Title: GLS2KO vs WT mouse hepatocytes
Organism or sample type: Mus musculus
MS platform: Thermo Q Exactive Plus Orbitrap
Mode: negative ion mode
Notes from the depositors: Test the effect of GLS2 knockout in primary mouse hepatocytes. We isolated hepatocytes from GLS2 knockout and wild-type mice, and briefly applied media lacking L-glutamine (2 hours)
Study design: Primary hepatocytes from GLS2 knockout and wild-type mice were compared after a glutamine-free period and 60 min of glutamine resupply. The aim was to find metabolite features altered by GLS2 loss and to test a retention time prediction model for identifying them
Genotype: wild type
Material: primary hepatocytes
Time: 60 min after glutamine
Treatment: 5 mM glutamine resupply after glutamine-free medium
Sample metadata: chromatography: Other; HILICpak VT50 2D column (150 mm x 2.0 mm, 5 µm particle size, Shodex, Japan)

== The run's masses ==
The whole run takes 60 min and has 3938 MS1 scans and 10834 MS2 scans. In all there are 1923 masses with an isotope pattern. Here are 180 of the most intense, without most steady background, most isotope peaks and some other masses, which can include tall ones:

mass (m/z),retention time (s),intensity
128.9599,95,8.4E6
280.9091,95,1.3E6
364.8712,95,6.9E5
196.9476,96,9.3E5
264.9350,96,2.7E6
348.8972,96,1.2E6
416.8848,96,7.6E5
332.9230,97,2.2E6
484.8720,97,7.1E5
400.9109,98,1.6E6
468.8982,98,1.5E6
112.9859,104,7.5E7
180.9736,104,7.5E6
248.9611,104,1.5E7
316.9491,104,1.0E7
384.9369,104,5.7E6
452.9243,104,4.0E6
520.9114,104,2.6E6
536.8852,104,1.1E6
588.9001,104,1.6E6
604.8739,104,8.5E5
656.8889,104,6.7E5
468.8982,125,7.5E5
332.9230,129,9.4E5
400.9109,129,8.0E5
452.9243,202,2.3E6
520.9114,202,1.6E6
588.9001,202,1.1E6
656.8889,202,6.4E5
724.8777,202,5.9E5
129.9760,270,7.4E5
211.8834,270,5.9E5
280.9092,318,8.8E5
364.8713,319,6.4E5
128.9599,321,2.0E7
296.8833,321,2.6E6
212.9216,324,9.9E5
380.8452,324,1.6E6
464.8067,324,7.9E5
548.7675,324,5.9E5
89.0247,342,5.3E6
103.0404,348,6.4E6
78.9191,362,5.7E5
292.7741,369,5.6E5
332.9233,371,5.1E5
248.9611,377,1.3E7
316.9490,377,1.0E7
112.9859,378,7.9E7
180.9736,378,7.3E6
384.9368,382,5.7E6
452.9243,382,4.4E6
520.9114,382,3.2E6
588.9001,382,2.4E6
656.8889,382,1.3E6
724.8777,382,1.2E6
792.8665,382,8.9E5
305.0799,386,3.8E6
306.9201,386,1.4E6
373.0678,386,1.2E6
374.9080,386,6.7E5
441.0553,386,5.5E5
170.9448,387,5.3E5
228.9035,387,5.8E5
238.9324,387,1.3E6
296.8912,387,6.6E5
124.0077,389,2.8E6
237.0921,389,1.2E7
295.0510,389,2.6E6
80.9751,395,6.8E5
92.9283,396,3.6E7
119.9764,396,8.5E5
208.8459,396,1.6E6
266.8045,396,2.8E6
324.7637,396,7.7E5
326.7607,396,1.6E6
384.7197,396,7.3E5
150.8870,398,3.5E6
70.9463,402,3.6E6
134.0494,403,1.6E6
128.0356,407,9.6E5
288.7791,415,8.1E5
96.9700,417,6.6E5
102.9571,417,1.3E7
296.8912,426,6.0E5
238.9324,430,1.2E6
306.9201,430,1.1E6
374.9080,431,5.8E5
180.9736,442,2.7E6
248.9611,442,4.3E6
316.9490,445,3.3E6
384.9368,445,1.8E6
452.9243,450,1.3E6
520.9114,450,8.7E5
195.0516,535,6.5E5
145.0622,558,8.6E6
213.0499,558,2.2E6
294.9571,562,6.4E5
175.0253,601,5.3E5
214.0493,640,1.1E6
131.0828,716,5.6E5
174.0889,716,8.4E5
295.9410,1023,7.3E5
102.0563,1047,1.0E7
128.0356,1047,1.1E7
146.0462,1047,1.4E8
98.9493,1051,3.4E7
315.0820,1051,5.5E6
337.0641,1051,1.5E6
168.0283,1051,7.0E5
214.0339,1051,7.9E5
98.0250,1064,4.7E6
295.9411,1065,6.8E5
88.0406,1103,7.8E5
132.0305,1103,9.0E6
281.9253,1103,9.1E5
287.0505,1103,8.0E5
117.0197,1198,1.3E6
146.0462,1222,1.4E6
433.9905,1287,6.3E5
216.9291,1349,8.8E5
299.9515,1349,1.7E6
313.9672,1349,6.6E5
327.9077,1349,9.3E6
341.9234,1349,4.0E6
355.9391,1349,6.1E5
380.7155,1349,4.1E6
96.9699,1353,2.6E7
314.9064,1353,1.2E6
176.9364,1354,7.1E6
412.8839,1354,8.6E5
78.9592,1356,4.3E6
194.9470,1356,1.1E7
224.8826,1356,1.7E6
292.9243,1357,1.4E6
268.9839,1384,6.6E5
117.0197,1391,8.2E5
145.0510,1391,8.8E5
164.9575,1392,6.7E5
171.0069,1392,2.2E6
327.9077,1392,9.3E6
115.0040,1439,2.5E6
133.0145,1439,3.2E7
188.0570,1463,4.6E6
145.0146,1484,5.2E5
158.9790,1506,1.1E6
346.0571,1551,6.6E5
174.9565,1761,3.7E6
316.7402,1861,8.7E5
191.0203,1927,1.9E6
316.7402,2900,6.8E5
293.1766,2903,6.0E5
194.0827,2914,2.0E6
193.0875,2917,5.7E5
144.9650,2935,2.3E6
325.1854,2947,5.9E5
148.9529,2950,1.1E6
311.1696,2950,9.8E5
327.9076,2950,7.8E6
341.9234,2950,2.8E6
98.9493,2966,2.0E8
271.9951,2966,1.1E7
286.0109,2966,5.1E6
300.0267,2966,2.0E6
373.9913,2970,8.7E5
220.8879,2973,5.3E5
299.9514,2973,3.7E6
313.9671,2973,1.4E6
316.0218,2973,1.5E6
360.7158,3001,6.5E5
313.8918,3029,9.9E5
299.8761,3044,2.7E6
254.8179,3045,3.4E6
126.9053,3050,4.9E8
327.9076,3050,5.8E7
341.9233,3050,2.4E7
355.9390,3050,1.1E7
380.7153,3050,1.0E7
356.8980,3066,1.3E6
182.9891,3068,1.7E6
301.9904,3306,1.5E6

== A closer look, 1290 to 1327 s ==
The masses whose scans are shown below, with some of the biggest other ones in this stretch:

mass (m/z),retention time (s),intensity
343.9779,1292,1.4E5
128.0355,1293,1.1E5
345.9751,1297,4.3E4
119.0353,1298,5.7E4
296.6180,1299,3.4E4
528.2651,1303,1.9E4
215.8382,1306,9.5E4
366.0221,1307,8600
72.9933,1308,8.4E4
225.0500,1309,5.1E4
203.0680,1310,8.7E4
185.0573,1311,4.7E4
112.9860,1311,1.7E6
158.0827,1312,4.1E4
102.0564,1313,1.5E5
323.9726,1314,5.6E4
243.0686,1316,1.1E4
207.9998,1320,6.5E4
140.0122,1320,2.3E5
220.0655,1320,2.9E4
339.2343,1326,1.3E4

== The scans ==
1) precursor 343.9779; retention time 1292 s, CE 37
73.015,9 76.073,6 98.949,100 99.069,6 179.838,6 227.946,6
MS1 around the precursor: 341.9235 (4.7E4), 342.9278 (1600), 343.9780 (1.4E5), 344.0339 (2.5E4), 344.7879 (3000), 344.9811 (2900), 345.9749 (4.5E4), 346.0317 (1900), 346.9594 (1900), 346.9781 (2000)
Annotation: Likely inorganic or metal-containing ion.

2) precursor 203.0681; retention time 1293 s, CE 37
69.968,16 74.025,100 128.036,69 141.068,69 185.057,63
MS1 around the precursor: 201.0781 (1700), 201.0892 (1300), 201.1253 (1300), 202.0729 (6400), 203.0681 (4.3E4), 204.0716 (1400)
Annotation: Ion formula C7H11N2O5-; adduct and structure open. Class: Carboxylic acids and derivatives.
Peak formulas, by exact mass:
- 74.025: C2H4NO2-
- 128.036: C5H6NO3- loss of C2H5NO2
- 141.068: C6H9N2O2- loss of CH2O3
- 185.057: C7H9N2O4- loss of H2O

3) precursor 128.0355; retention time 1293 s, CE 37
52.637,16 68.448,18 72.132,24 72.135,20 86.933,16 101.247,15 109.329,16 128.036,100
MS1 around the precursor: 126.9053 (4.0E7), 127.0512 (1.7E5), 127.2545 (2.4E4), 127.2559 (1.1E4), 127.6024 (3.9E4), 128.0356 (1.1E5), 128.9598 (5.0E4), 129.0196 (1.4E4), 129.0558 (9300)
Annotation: Best ion formula, uncertain: C5H6NO3-. Possibly formed in the source. Some main peaks are unassigned, so the spectrum may be mixed.

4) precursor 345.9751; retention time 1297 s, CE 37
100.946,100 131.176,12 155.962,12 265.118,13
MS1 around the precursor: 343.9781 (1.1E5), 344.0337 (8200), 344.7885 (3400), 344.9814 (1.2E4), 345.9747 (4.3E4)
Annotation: Likely inorganic or metal-containing ion.

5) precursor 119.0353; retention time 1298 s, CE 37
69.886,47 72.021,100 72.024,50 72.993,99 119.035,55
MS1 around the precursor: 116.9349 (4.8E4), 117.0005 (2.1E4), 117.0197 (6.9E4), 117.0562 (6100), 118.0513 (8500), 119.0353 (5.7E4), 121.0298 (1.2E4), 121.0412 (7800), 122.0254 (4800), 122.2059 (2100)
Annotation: Ion formula C4H7O4-; adduct and structure open. A better scan would help confirm this.
Peak formulas, by exact mass:
- 72.993: C2HO3- loss of C2H6O
- 119.035: precursor

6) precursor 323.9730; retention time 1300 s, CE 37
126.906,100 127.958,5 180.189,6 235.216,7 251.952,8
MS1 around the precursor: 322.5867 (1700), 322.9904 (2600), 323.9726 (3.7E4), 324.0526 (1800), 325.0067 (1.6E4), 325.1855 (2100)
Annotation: Likely inorganic or metal-containing ion.

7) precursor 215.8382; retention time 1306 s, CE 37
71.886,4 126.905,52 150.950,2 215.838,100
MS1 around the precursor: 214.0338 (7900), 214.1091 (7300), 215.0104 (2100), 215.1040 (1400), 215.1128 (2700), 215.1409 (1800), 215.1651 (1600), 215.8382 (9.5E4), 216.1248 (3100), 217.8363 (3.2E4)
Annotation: Likely inorganic or metal-containing ion.

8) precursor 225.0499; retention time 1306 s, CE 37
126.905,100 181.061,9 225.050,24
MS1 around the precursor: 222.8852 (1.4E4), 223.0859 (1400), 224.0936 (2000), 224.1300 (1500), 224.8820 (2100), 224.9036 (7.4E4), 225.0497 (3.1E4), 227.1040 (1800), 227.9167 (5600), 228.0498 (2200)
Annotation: This mass peaks at the same time as that of scan 2, and together they fit one molecule, C7H12N2O5, as [M-H]- there and [M+Na-2H]- here. The ion is then C7H10N2NaO5-.

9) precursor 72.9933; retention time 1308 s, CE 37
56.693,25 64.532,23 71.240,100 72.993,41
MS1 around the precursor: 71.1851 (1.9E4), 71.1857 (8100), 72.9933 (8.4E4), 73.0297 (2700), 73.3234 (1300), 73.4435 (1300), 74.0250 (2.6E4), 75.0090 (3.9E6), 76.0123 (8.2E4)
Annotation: Best ion formula, uncertain: C2HO3-. Possibly formed in the source. Some main peaks are unassigned, so the spectrum may be mixed.

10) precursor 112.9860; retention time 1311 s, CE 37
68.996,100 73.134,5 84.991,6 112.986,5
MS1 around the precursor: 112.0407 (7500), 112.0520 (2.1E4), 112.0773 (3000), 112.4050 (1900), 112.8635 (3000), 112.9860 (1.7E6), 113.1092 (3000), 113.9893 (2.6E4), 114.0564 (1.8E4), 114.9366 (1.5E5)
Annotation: [M-H]- of C2HF3O2; a weak lead is Trifluoroacetic acid, O=C(O)C(F)(F)F or something close to it. Class: Carboxylic acids and derivatives.
Structure candidates for C2HF3O2 [M-H]-, most likely first:
- Trifluoroacetic acid, O=C(O)C(F)(F)F 0.48
- not listed 0.52
Peak formulas, by exact mass:
- 68.996: CF3- loss of CO2
- 84.991: CF3O- loss of CO
- 112.986: precursor

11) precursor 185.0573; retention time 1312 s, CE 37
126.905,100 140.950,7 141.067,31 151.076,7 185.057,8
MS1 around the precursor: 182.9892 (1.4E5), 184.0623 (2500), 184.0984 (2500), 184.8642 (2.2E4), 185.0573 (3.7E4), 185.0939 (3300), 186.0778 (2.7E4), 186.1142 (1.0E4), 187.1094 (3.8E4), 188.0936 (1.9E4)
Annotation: This mass peaks at the same time as that of scan 2, and together they fit one molecule, C7H12N2O5, as [M-H]- there and [M-H-H2O]- here. That would make the ion C7H9N2O4-.

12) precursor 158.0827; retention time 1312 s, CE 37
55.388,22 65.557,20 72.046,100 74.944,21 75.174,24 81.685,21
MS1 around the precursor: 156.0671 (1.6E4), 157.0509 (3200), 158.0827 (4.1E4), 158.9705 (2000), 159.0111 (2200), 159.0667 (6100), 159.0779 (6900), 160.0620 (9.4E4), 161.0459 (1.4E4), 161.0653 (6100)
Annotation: Ion formula C7H12NO3-; adduct and structure open. A better scan would help confirm this. Some main peaks are unassigned, so the spectrum may be mixed.

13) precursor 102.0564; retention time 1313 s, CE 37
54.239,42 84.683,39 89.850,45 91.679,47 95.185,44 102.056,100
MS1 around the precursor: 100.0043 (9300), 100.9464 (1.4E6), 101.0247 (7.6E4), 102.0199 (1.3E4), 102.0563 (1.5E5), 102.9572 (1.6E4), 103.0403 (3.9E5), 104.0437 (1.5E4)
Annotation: Ion formula C4H8NO2-; adduct and structure open. Possibly formed in the source. Some main peaks are unassigned, so the spectrum may be mixed.

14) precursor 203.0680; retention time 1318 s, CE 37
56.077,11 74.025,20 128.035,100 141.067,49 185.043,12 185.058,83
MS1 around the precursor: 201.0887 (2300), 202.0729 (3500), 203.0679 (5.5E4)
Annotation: C7H11N2O5-; most likely C7H12N2O5 as [M-H]-. No structure assigned. A better scan would help confirm this.
Structure candidates for C7H12N2O5 [M-H]-, most likely first:
- Glutamylglycine, NC(CCC(=O)NCC(=O)O)C(=O)O 0.20
- NC(CCC(=O)O)C(=O)NCC(=O)O 0.03
- not listed 0.77
Peak formulas, by exact mass:
- 74.025: C2H4NO2-
- 128.035: C5H6NO3- loss of C2H5NO2
- 141.067: C6H9N2O2- loss of CH2O3
- 185.058: C7H9N2O4- loss of H2O

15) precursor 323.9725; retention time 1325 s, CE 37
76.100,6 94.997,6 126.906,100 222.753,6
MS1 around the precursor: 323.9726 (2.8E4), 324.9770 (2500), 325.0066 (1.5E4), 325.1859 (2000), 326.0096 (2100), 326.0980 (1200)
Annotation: Likely inorganic or metal-containing ion.

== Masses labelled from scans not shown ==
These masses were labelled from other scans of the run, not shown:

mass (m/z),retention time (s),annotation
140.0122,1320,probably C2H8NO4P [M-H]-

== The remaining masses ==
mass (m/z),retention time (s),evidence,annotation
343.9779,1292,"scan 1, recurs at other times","probably an inorganic or metal-containing ion (perhaps background, or a peak's tail)"
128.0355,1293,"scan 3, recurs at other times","tentatively C5H6NO3- (the spectrum may be mixed) (perhaps background, or a peak's tail)"
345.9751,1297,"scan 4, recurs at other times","probably an inorganic or metal-containing ion (perhaps background, or a peak's tail)"
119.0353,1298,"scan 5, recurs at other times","probably C4H7O4- (perhaps background, or a peak's tail)"
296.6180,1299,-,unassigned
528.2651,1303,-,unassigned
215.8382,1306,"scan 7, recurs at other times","probably an inorganic or metal-containing ion (perhaps background, or a peak's tail)"
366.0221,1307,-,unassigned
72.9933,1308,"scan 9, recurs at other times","tentatively C2HO3- (the spectrum may be mixed) (perhaps background, or a peak's tail)"
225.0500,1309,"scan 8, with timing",probably [M+Na-2H]- of the molecule that gives 203.0680 (C7H12N2O5)
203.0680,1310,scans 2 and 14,probably C7H12N2O5 [M-H]-
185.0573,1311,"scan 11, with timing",probably [M-H-H2O]- of the molecule that gives 203.0680 (C7H12N2O5)
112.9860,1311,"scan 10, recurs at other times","tentatively Trifluoroacetic acid or an isomer, C2HF3O2 [M-H]-, usually a lab contaminant (perhaps background, or a peak's tail)"
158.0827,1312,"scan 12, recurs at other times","probably C7H12NO3- (the spectrum may be mixed) (perhaps background, or a peak's tail)"
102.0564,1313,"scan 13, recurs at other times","probably C4H8NO2- (the spectrum may be mixed) (perhaps background, or a peak's tail)"
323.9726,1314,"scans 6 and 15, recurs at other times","probably an inorganic or metal-containing ion (perhaps background, or a peak's tail)"
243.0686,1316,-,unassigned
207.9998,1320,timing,probably [M-H+HCOONa]- of the molecule that gives 140.0122 (C2H8NO4P)
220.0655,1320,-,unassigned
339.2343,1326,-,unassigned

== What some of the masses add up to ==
- At 1310 s, 3 masses probably come from one molecule, C7H12N2O5: 203.0680 [M-H]-, 225.0500 [M+Na-2H]- and 185.0573 [M-H-H2O]-.
- At 1320 s, 2 masses probably come from one molecule, C2H8NO4P: 140.0122 [M-H]- and 207.9998 [M-H+HCOONa]-.